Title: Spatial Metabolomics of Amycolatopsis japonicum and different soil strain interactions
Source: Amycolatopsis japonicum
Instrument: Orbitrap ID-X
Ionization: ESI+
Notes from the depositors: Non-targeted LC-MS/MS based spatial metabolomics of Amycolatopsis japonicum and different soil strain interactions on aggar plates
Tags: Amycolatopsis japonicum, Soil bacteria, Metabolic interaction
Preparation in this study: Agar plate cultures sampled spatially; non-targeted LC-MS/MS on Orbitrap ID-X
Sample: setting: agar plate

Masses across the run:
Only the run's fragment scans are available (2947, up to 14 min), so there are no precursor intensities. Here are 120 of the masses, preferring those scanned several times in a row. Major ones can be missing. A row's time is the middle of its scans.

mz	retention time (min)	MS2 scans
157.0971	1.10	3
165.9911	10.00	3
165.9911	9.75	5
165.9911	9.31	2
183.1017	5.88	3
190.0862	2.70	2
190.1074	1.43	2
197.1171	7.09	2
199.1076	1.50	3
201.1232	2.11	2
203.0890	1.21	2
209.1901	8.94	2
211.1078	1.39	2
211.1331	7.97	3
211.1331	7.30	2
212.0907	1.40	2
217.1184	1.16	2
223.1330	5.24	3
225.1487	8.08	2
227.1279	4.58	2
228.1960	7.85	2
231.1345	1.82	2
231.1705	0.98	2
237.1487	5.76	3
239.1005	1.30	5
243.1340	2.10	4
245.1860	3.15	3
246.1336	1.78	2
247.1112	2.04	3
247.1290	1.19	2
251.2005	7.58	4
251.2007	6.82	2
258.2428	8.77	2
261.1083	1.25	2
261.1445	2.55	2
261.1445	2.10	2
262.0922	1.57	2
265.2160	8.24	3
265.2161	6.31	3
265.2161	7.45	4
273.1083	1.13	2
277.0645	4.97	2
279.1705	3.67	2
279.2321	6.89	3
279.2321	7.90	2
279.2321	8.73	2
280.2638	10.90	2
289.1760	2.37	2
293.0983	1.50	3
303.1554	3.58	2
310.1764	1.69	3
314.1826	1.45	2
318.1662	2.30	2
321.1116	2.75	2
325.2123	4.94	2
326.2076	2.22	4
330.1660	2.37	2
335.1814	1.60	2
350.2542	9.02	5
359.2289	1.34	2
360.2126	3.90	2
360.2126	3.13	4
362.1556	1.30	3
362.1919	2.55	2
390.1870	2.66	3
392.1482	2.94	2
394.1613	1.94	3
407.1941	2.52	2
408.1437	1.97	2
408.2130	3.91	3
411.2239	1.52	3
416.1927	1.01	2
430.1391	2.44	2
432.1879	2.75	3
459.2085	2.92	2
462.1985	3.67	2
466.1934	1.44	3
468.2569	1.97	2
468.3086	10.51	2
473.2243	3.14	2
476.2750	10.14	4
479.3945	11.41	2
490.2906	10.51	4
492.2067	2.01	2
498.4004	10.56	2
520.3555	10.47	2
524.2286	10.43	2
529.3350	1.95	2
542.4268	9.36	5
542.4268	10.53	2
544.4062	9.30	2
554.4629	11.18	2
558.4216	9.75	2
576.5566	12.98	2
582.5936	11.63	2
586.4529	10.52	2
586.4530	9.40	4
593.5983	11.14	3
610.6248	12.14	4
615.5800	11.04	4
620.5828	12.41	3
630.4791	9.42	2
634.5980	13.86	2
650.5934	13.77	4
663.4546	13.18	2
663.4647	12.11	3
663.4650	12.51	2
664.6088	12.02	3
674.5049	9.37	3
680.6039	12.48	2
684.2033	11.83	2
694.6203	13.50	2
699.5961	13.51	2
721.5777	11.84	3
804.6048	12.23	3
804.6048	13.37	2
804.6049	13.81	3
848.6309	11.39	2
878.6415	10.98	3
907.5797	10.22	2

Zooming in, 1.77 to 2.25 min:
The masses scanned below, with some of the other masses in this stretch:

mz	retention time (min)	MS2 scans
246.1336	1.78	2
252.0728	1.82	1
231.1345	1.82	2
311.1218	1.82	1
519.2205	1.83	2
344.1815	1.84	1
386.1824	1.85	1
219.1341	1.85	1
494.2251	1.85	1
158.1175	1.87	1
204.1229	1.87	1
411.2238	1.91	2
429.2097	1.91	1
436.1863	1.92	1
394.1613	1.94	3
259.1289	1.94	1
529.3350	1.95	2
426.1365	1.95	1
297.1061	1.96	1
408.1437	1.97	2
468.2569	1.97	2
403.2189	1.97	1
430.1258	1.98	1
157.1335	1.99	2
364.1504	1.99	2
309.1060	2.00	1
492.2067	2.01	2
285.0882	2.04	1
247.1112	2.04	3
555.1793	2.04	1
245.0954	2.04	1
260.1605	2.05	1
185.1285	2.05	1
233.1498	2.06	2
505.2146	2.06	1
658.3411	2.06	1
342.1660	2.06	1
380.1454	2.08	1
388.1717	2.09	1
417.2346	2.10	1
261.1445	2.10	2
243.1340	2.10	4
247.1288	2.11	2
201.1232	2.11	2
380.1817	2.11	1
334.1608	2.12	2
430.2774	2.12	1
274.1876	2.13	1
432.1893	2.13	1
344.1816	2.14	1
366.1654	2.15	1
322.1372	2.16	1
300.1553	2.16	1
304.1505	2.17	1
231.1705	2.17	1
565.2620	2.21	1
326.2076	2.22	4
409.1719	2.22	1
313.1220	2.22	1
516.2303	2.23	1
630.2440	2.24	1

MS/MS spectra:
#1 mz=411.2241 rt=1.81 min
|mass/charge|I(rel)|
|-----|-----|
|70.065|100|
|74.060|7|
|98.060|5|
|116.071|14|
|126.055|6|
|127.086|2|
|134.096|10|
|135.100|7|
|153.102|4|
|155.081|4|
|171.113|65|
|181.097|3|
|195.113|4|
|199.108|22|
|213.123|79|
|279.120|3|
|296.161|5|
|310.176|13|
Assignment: Ion C19H31N4O6+, likely [M+H]+ of C19H30N4O6; structure open. Class: Polypeptides.
Ranked candidates for C19H30N4O6 [M+H]+:
  CC(O)C(N)C(=O)N1CCCC1C(=O)N1CCCC1C(=O)N1CCCC1C(=O)O (in silico), p=22%
  none of these, p=78%
Peak assignments:
  310.176 = C15H24N3O4+
  296.161 = C14H22N3O4+
  213.123 = C10H17N2O3+
  199.108 = C9H15N2O3+
  171.113 = C8H15N2O2+
  153.102 = C8H13N2O+
  134.096 = C9H12N+
  126.055 = C6H8NO2+
  116.071 = C5H10NO2+
  98.060 = C5H8NO+
  74.060 = C3H8NO+
  70.065 = C4H8N+

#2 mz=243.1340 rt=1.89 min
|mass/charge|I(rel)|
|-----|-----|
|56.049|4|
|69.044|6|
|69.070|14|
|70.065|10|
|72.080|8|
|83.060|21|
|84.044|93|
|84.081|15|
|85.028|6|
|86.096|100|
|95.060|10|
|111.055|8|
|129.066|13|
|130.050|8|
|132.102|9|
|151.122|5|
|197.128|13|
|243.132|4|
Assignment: Ion C11H19N2O4+, likely [M+H]+ of C11H18N2O4; structure open.
Peak assignments:
  243.132 = precursor
  197.128 = C10H17N2O2+ loss of CH2O2
  151.122 = C9H15N2+ loss of C2H4O4
  132.102 = C6H14NO2+
  130.050 = C5H8NO3+
  129.066 = C5H9N2O2+
  111.055 = C5H7N2O+
  95.060 = C5H7N2+
  86.096 = C5H12N+
  85.028 = C4H5O2+
  84.081 = C5H10N+
  84.044 = C4H6NO+
  83.060 = C4H7N2+
  72.080 = C4H10N+
  70.065 = C4H8N+
  69.070 = C5H9+
  69.044 = C3H5N2+
  56.049 = C3H6N+

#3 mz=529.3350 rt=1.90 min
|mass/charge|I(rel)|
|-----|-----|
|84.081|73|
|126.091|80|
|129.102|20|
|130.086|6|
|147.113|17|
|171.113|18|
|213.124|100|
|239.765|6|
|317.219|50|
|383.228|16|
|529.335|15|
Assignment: Ion C24H45N6O7+, likely [M+H]+ of C24H44N6O7; structure open.
Peak assignments:
  529.335 = precursor
  383.228 = C18H31N4O5+
  317.219 = C14H29N4O4+
  213.124 = C10H17N2O3+
  171.113 = C8H15N2O2+
  147.113 = C6H15N2O2+
  130.086 = C6H12NO2+
  129.102 = C6H13N2O+
  126.091 = C7H12NO+
  84.081 = C5H10N+

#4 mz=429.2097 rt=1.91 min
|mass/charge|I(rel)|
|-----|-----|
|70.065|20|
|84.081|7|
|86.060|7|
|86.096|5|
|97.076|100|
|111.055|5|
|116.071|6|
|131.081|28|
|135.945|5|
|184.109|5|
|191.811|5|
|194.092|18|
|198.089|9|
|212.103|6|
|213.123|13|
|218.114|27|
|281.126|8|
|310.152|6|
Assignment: Small ions: 131.081 C5H11N2O2+, 116.071 C5H10NO2+, 111.055 C5H7N2O+, 97.076 C5H9N2+, 86.060 C4H8NO+, 84.081 C5H10N+, 70.065 C4H8N+. Commonly read as 70.065 (proline immonium), though other structures fit. Candidate ion formulas, none certain: C17H29N6O7+ 0.13. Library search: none.

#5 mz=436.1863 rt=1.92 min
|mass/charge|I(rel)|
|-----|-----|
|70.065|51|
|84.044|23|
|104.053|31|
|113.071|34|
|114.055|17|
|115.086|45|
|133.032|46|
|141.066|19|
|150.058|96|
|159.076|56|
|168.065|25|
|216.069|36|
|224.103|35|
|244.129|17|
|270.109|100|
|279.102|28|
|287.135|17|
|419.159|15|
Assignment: Ion C16H30N5O7S+, likely [M+H]+ of C16H29N5O7S; structure open.
Ranked candidates for C16H29N5O7S [M+H]+:
  CSCCC(NC(=O)CCC(N)C(=O)NC(CCCNC(N)=O)C(=O)O)C(=O)O (in silico), p=19%
  none of these, p=81%
Peak assignments:
  419.159 = C16H27N4O7S+ loss of NH3
  287.135 = C11H19N4O5+
  270.109 = C11H16N3O5+
  244.129 = C10H18N3O4+
  224.103 = C10H14N3O3+
  216.069 = C9H14NO3S+
  168.065 = C8H10NO3+
  159.076 = C6H11N2O3+
  150.058 = C5H12NO2S+
  141.066 = C6H9N2O2+
  133.032 = C5H9O2S+
  115.086 = C5H11N2O+
  114.055 = C5H8NO2+
  113.071 = C5H9N2O+
  104.053 = C4H10NS+
  84.044 = C4H6NO+
  70.065 = C4H8N+

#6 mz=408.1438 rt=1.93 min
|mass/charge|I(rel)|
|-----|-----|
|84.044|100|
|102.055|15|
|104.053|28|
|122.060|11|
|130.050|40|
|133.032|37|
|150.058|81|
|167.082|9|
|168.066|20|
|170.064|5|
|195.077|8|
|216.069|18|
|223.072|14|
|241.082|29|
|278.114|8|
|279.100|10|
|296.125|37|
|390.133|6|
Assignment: Level 3: related to the [M+H]+ ion of gamma-Glutamylmethionine, CSCCC(N=C(O)CCC(N)C(=O)O)C(=O)O, with +C5H7NO3 (+129.0426 Da). So [M+H]+ of C15H25N3O8S. The formula is firmer than the structure.
Peak assignments:
  390.133 = C15H24N3O7S+ loss of H2O
  279.100 = C10H19N2O5S+
  216.069 = C9H14NO3S+
  170.064 = C8H12NOS+
  168.066 = C8H10NO3+
  150.058 = C5H12NO2S+
  133.032 = C5H9O2S+
  130.050 = C5H8NO3+
  122.060 = C7H8NO+
  104.053 = C4H10NS+
  102.055 = C4H8NO2+
  84.044 = C4H6NO+

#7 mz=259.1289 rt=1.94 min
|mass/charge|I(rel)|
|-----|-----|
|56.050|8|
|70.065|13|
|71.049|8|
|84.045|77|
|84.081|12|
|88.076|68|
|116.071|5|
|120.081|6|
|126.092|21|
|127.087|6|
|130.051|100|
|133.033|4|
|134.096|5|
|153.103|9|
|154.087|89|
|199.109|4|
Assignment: Ion C11H19N2O5+, likely [M+H]+ of C11H18N2O5; structure open.
Peak assignments:
  134.096 = C9H12N+
  130.051 = C5H8NO3+
  127.087 = C6H11N2O+
  126.092 = C7H12NO+
  120.081 = C8H10N+
  116.071 = C5H10NO2+
  88.076 = C4H10NO+
  84.081 = C5H10N+
  84.045 = C4H6NO+
  71.049 = C4H7O+
  70.065 = C4H8N+
  56.050 = C3H6N+

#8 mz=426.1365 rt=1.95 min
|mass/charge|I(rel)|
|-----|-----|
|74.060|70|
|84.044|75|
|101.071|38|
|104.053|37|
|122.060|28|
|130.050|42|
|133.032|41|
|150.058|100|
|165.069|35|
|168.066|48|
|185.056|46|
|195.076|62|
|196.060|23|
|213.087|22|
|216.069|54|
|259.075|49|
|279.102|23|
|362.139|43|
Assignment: Ion C15H28N3O7S2+, likely [M+H]+ of C15H27N3O7S2; structure open. Class: Carboxylic acids and derivatives.
Peak assignments:
  259.075 = C10H15N2O4S+
  216.069 = C9H14NO3S+
  213.087 = C9H13N2O4+
  196.060 = C9H10NO4+
  195.076 = C9H11N2O3+
  185.056 = C7H9N2O4+
  168.066 = C8H10NO3+
  150.058 = C5H12NO2S+
  133.032 = C5H9O2S+
  130.050 = C5H8NO3+
  122.060 = C7H8NO+
  104.053 = C4H10NS+
  101.071 = C4H9N2O+
  84.044 = C4H6NO+
  74.060 = C3H8NO+

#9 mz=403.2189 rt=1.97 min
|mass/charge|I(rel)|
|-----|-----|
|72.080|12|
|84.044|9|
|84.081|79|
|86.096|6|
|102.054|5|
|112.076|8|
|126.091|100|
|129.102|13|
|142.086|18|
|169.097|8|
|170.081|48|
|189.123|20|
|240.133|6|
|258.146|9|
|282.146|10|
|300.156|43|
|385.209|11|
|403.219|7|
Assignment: Ion C17H31N4O7+, likely [M+H]+ of C17H30N4O7; structure open.
Peak assignments:
  403.219 = precursor
  385.209 = C17H29N4O6+ loss of H2O
  300.156 = C13H22N3O5+
  189.123 = C8H17N2O3+
  170.081 = C8H12NO3+
  169.097 = C8H13N2O2+
  142.086 = C7H12NO2+
  129.102 = C6H13N2O+
  126.091 = C7H12NO+
  112.076 = C6H10NO+
  102.054 = C4H8NO2+
  86.096 = C5H12N+
  84.081 = C5H10N+
  84.044 = C4H6NO+
  72.080 = C4H10N+

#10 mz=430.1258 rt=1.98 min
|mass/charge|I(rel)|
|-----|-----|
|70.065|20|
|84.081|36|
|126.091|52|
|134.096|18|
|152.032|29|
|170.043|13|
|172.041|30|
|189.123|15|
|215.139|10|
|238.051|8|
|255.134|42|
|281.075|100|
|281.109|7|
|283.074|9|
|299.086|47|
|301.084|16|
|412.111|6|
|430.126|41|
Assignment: Appears at about the same time as scan 6, and the two masses fit one molecule, C15H25N3O8S, as [M+H]+ there and [M+Na]+ here. The ion is then C15H25N3NaO8S+.
Peak assignments:
  430.126 = precursor
  301.084 = C12H17N2O5S+
  283.074 = C12H15N2O4S+
  255.134 = C12H19N2O4+
  238.051 = C9H13NNaO3S+
  215.139 = C10H19N2O3+
  189.123 = C8H17N2O3+
  172.041 = C5H11NNaO2S+
  170.043 = C5H9NNaO4+
  152.032 = C5H7NNaO3+
  134.096 = C9H12N+
  126.091 = C7H12NO+
  84.081 = C5H10N+
  70.065 = C4H8N+

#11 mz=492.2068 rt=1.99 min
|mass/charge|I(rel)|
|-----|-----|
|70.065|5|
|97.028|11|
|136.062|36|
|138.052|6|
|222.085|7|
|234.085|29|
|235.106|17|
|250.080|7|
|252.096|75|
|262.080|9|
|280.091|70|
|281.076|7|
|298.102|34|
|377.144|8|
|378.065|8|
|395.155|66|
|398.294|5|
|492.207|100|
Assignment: Ion C20H31N5NaO8+, likely [M+Na]+ of C20H31N5O8; structure open.
Ranked candidates for C20H31N5O8 [M+Na]+:
  CC(=O)NC(CO)C(=O)NC(CCC(N)=O)C(=O)N1CCCC1C(=O)N1CCCC1C(=O)O (in silico), p=16%
  none of these, p=84%
Peak assignments:
  492.207 = precursor
  378.065 = C12H13N5NaO8+
  281.076 = C12H13N2O6+
  280.091 = C12H17NaO6+•
  252.096 = C9H15N3NaO4+
  250.080 = C9H13N3NaO4+
  235.106 = C10H13N5O2+•
  234.085 = C9H13N3NaO3+
  222.085 = C8H13N3NaO3+
  138.052 = C5H9NNaO2+
  136.062 = C5H6N5+
  97.028 = C5H5O2+
  70.065 = C4H8N+

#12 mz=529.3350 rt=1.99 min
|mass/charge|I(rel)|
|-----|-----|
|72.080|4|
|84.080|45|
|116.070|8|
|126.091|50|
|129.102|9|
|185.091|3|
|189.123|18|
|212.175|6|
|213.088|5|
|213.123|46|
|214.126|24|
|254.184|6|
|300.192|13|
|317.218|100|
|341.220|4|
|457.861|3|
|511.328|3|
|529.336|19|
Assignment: Ion C24H45N6O7+, likely [M+H]+ of C24H44N6O7; structure open. Class: Carboxylic acids and derivatives.
Peak assignments:
  529.336 = precursor
  317.218 = C14H29N4O4+
  300.192 = C14H26N3O4+
  213.123 = C10H17N2O3+
  212.175 = C11H22N3O+
  189.123 = C8H17N2O3+
  129.102 = C6H13N2O+
  126.091 = C7H12NO+
  116.070 = C5H10NO2+
  84.080 = C5H10N+
  72.080 = C4H10N+

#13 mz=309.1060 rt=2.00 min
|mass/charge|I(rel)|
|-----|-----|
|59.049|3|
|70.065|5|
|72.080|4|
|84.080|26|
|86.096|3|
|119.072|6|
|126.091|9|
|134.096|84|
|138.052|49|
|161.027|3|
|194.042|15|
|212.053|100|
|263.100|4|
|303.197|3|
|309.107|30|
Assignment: Ion C12H18N2NaO6+, likely [M+Na]+ of C12H18N2O6; structure open.
Ranked candidates for C12H18N2O6 [M+Na]+:
  CC(=O)NC(CCC(=O)O)C(=O)N1CCCC1C(=O)O (in silico), p=21%
  none of these, p=79%
Peak assignments:
  309.107 = precursor
  212.053 = C7H11NNaO5+ loss of C5H7NO
  194.042 = C7H9NNaO4+
  138.052 = C5H9NNaO2+
  134.096 = C9H12N+
  126.091 = C7H12NO+
  84.080 = C5H10N+
  70.065 = C4H8N+

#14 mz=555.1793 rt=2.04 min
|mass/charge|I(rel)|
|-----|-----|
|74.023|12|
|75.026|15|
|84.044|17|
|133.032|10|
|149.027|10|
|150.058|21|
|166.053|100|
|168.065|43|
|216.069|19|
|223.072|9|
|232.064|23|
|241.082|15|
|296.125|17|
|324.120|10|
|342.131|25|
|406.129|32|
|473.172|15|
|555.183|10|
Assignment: Ion C20H35N4O10S2+, likely [M+H]+ of C20H34N4O10S2; structure open.
Peak assignments:
  555.183 = precursor
  473.172 = C16H33N4O8S2+ loss of C4H2O2
  342.131 = C15H24N3O2S2+
  324.120 = C15H22N3OS2+
  296.125 = C14H22N3S2+
  232.064 = C9H14NO4S+
  223.072 = C10H11N2O4+
  216.069 = C9H14NO3S+
  168.065 = C8H10NO3+
  166.053 = C5H12NO3S+
  150.058 = C5H12NO2S+
  149.027 = C5H9O3S+
  133.032 = C5H9O2S+
  84.044 = C4H6NO+
  75.026 = C3H7S+
  74.023 = C2H4NO2+

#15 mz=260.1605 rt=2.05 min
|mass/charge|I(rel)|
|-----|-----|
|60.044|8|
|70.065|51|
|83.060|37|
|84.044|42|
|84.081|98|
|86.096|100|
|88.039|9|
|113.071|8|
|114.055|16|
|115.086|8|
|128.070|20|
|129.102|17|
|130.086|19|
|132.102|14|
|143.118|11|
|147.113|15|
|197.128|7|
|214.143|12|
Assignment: Appears at about the same time as scan 2, and together they fit one molecule, C11H18N2O4, as [M+H]+ there and [M+NH4]+ here. That would make the ion C11H22N3O4+.
Ranked candidates for C11H21N3O4 [M+H]+:
  Gln-Ile, CCC(C)C(NC(=O)C(N)CCC(N)=O)C(=O)O, p=32%
  Gln-Leu, CC(C)CC(NC(=O)C(N)CCC(N)=O)C(=O)O, p=4%
  none of these, p=64%
Peak assignments:
  197.128 = C10H17N2O2+ loss of CH5NO2
  147.113 = C6H15N2O2+
  143.118 = C7H15N2O+
  132.102 = C6H14NO2+
  130.086 = C6H12NO2+
  129.102 = C6H13N2O+
  128.070 = C6H10NO2+
  115.086 = C5H11N2O+
  114.055 = C5H8NO2+
  113.071 = C5H9N2O+
  88.039 = C3H6NO2+
  86.096 = C5H12N+
  84.081 = C5H10N+
  84.044 = C4H6NO+
  83.060 = C4H7N2+
  70.065 = C4H8N+
  60.044 = C2H6NO+

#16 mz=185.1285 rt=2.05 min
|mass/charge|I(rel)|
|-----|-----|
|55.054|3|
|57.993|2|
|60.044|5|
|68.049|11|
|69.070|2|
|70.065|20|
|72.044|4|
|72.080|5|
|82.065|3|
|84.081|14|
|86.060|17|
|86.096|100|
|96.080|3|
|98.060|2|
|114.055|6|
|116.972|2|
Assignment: Composition C9H17N2O2+; not identified further. A better scan would help confirm this.
Peak assignments:
  114.055 = C5H8NO2+ loss of C4H9N
  86.096 = C5H12N+ loss of C4H5NO2
  86.060 = C4H8NO+ loss of C5H9NO
  84.081 = C5H10N+
  72.080 = C4H10N+
  70.065 = C4H8N+
  68.049 = C4H6N+
  60.044 = C2H6NO+

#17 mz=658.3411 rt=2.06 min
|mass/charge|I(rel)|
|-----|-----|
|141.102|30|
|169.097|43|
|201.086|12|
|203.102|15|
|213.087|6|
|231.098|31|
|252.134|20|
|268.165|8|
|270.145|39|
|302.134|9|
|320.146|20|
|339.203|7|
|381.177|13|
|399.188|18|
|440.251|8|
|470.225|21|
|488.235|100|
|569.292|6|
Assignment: Tentative composition C28H48N7O11+.
Peak assignments:
  569.292 = C25H41N6O9+ loss of C3H7NO2
  488.235 = C20H34N5O9+
  470.225 = C20H32N5O8+
  399.188 = C17H27N4O7+
  302.134 = C12H20N3O6+
  270.145 = C12H20N3O4+
  268.165 = C13H22N3O3+
  252.134 = C12H18N3O3+
  213.087 = C9H13N2O4+
  203.102 = C8H15N2O4+
  201.086 = C8H13N2O4+
  169.097 = C8H13N2O2+
  141.102 = C7H13N2O+

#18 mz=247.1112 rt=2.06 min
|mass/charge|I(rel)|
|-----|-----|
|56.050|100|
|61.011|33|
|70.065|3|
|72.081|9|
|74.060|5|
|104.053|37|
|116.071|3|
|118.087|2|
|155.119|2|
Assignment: Composition C10H19N2O3S+; not identified further.
Ranked candidates for C10H18N2O3S [M+H]+:
  Methionylproline, CSCCC(N)C(=O)N1CCCC1C(=O)O, p=45%
  none of these, p=55%
Peak assignments:
  104.053 = C4H10NS+
  74.060 = C3H8NO+
  72.081 = C4H10N+
  61.011 = C2H5S+
  56.050 = C3H6N+

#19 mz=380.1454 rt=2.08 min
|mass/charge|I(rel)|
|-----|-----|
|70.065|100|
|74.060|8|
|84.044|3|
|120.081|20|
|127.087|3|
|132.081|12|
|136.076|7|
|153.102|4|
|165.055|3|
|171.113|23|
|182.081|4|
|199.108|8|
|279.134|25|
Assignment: Tentative composition C17H22N3O7+.
Peak assignments:
  279.134 = C14H19N2O4+
  199.108 = C9H15N2O3+
  182.081 = C9H12NO3+
  171.113 = C8H15N2O2+
  153.102 = C8H13N2O+
  136.076 = C8H10NO+
  132.081 = C9H10N+
  120.081 = C8H10N+
  74.060 = C3H8NO+
  70.065 = C4H8N+

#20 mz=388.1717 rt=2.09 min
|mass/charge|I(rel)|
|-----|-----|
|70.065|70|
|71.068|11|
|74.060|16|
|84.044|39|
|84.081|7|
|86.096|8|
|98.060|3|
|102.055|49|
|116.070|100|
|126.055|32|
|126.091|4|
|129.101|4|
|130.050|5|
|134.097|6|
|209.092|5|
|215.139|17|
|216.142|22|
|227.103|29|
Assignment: Ion C16H26N3O8+, likely [M+H]+ of C16H25N3O8; structure open.
Peak assignments:
  227.103 = C10H15N2O4+
  215.139 = C10H19N2O3+
  209.092 = C10H13N2O3+
  134.097 = C9H12N+
  130.050 = C5H8NO3+
  129.101 = C6H13N2O+
  126.091 = C7H12NO+
  126.055 = C6H8NO2+
  116.070 = C5H10NO2+
  102.055 = C4H8NO2+
  86.096 = C5H12N+
  84.081 = C5H10N+
  84.044 = C4H6NO+
  74.060 = C3H8NO+
  70.065 = C4H8N+

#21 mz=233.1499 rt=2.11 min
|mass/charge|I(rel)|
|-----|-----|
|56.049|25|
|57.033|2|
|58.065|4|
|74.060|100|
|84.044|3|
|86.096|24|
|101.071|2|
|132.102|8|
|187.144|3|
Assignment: Ion C10H21N2O4+, likely [M+H]+ of C10H20N2O4; structure open.
Peak assignments:
  132.102 = C6H14NO2+
  86.096 = C5H12N+
  74.060 = C3H8NO+
  58.065 = C3H8N+
  56.049 = C3H6N+

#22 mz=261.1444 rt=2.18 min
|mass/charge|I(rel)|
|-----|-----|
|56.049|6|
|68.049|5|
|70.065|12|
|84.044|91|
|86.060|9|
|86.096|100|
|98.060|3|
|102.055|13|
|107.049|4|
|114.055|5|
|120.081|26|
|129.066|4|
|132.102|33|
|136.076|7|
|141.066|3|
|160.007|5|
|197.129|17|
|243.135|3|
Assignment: Ion C11H21N2O5+, likely [M+H]+ of C11H20N2O5; structure open. Class: Carboxylic acids and derivatives.
Ranked candidates for C11H20N2O5 [M+H]+:
  Glu-Leu, CC(C)CC(NC(=O)C(N)CCC(=O)O)C(=O)O, p=28%
  glutamylisoleucine, CCC(C)C(NC(=O)C(N)CCC(=O)O)C(=O)O, p=6%
  none of these, p=66%
Peak assignments:
  197.129 = C10H17N2O2+ loss of CH2O2 + H2O
  136.076 = C8H10NO+
  132.102 = C6H14NO2+
  129.066 = C5H9N2O2+
  120.081 = C8H10N+
  114.055 = C5H8NO2+
  102.055 = C4H8NO2+
  86.096 = C5H12N+
  86.060 = C4H8NO+
  84.044 = C4H6NO+
  70.065 = C4H8N+
  68.049 = C4H6N+
  56.049 = C3H6N+

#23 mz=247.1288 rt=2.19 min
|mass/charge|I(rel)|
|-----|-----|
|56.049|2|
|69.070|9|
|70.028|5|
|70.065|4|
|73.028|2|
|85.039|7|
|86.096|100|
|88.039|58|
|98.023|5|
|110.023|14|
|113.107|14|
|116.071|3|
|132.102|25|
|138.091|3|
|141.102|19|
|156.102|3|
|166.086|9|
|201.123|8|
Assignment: Level 3: C10H18N2O5 | [M+H]+ | aspartylleucine or isomer | CC(C)CC(NC(=O)C(N)CC(=O)O)C(=O)O.
Peak assignments:
  201.123 = C9H17N2O3+ loss of CH2O2
  166.086 = C9H12NO2+
  156.102 = C8H14NO2+ loss of C2H5NO3
  141.102 = C7H13N2O+
  132.102 = C6H14NO2+
  116.071 = C5H10NO2+
  113.107 = C6H13N2+
  110.023 = C5H4NO2+
  98.023 = C4H4NO2+
  88.039 = C3H6NO2+
  86.096 = C5H12N+
  85.039 = C3H5N2O+
  70.065 = C4H8N+
  70.028 = C3H4NO+
  69.070 = C5H9+
  56.049 = C3H6N+

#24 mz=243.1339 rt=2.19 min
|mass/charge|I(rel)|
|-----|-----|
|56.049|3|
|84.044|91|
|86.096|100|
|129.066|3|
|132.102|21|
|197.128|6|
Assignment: Comes out with scan 22, and together they fit one molecule, C11H20N2O5, as [M+H]+ there and [M+H-H2O]+ here. So this ion is probably C11H19N2O4+.
Peak assignments:
  197.128 = C10H17N2O2+ loss of CH2O2
  132.102 = C6H14NO2+
  86.096 = C5H12N+
  84.044 = C4H6NO+

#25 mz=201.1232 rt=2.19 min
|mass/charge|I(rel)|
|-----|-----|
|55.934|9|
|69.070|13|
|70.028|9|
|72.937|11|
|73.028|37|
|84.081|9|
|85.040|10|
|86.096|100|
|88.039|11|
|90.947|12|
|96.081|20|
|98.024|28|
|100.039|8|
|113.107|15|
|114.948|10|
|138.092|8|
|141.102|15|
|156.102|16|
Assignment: Composition C9H17N2O3+; not identified further.
Ranked candidates for C9H16N2O3 [M+H]+:
  CC(C)CC1N=C(O)C(CO)N=C1O, p=17%
  none of these, p=83%
Peak assignments:
  156.102 = C8H14NO2+ loss of CH3NO
  141.102 = C7H13N2O+ loss of C2H4O2
  138.092 = C8H12NO+ loss of CH5NO2
  113.107 = C6H13N2+ loss of C3H4O3
  100.039 = C4H6NO2+
  98.024 = C4H4NO2+
  96.081 = C6H10N+
  88.039 = C3H6NO2+
  86.096 = C5H12N+
  85.040 = C3H5N2O+
  84.081 = C5H10N+
  73.028 = C3H5O2+
  70.028 = C3H4NO+
  69.070 = C5H9+

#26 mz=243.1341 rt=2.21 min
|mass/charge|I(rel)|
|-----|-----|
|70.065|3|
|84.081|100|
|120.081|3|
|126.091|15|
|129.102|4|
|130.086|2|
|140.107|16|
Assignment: Elutes with scan 22, and together they fit one molecule, C11H20N2O5, as [M+H]+ there and [M+H-H2O]+ here. That would make the ion C11H19N2O4+.
Ranked candidates for C11H18N2O4 [M+H]+:
  2-amino-6-[(2S)-2-aminopent-4-ynoyl]oxyhexanoic acid, C#CCC(N)C(=O)OCCCCC(N)C(=O)O, p=5%
  C#CCOC(=O)N(C)CCCCC(N)C(=O)O (in silico), p=4%
  2-amino-6-(but-3-ynoxycarbonylamino)hexanoic acid, C#CCCOC(=O)NCCCCC(N)C(=O)O, p=4%
  C#CCOCC(=O)NCCCCC(N)C(=O)O (in silico), p=3%
  none of these, p=84%
Peak assignments:
  140.107 = C8H14NO+
  129.102 = C6H13N2O+
  126.091 = C7H12NO+
  84.081 = C5H10N+

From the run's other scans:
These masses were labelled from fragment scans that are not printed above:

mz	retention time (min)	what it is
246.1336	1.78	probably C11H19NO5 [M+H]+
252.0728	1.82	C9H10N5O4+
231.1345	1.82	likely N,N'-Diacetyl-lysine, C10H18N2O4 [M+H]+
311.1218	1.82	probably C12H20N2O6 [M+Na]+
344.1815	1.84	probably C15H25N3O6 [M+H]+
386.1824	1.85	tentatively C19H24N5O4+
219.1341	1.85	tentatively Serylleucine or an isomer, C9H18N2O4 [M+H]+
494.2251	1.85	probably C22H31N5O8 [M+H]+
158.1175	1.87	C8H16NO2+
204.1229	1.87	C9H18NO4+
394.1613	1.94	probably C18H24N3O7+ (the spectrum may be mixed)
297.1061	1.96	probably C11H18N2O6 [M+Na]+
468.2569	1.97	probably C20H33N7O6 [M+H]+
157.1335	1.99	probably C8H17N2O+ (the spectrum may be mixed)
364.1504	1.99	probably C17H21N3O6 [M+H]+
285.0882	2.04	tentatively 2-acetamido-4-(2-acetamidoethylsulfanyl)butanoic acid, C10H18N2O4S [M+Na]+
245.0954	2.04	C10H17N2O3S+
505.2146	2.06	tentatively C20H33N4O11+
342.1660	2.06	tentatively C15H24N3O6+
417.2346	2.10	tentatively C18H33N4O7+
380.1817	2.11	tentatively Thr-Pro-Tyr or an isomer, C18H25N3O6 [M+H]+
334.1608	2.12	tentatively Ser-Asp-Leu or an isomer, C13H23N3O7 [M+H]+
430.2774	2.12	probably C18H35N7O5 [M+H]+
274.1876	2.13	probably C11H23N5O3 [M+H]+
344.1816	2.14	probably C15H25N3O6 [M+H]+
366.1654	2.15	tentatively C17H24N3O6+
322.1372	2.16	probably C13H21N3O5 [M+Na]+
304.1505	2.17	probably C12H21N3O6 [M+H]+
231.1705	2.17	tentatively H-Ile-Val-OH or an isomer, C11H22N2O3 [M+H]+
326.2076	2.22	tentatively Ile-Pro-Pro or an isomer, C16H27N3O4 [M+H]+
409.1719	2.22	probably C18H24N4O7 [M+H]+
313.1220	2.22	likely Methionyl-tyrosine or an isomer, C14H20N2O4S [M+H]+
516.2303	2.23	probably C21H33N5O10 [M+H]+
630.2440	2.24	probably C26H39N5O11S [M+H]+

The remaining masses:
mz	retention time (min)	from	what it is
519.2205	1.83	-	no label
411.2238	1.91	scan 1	probably C19H30N4O6 [M+H]+
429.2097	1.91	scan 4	no label
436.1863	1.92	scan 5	probably C16H29N5O7S [M+H]+
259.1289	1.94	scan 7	probably C11H18N2O5 [M+H]+
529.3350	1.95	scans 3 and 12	probably C24H44N6O7 [M+H]+
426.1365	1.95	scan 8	probably C15H27N3O7S2 [M+H]+
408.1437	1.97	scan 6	probably C15H25N3O8S [M+H]+
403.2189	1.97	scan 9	probably C17H30N4O7 [M+H]+
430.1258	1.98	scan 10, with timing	probably [M+Na]+ of the molecule that gives 408.1437 (C15H25N3O8S)
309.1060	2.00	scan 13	probably C12H18N2O6 [M+Na]+
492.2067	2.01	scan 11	probably C20H31N5O8 [M+Na]+
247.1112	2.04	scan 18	C10H19N2O3S+
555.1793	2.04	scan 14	probably C20H34N4O10S2 [M+H]+
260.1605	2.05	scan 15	probably C11H21N3O4 [M+H]+
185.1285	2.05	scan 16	probably C9H17N2O2+
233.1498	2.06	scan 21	probably C10H20N2O4 [M+H]+
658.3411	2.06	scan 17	tentatively C28H48N7O11+
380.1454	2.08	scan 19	tentatively C17H22N3O7+
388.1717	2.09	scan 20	probably C16H25N3O8 [M+H]+
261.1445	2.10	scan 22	probably C11H20N2O5 [M+H]+
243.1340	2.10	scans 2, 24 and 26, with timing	probably [M+H-H2O]+ of the molecule that gives 261.1445 (C11H20N2O5)
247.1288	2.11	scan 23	tentatively aspartylleucine or an isomer, C10H18N2O5 [M+H]+
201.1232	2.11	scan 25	C9H17N2O3+
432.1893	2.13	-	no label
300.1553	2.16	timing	probably [M+H]+ of the molecule that gives 322.1372 (C13H21N3O5)
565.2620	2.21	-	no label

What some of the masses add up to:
- At 1.97 min, 2 masses probably come from one molecule, C15H25N3O8S: 408.1437 [M+H]+ and 430.1258 [M+Na]+.
- At 2.10 min, 2 masses probably come from one molecule, C11H20N2O5: 261.1445 [M+H]+ and 243.1340 [M+H-H2O]+.
- At 2.16 min, 2 masses probably come from one molecule, C13H21N3O5: 322.1372 [M+Na]+ and 300.1553 [M+H]+.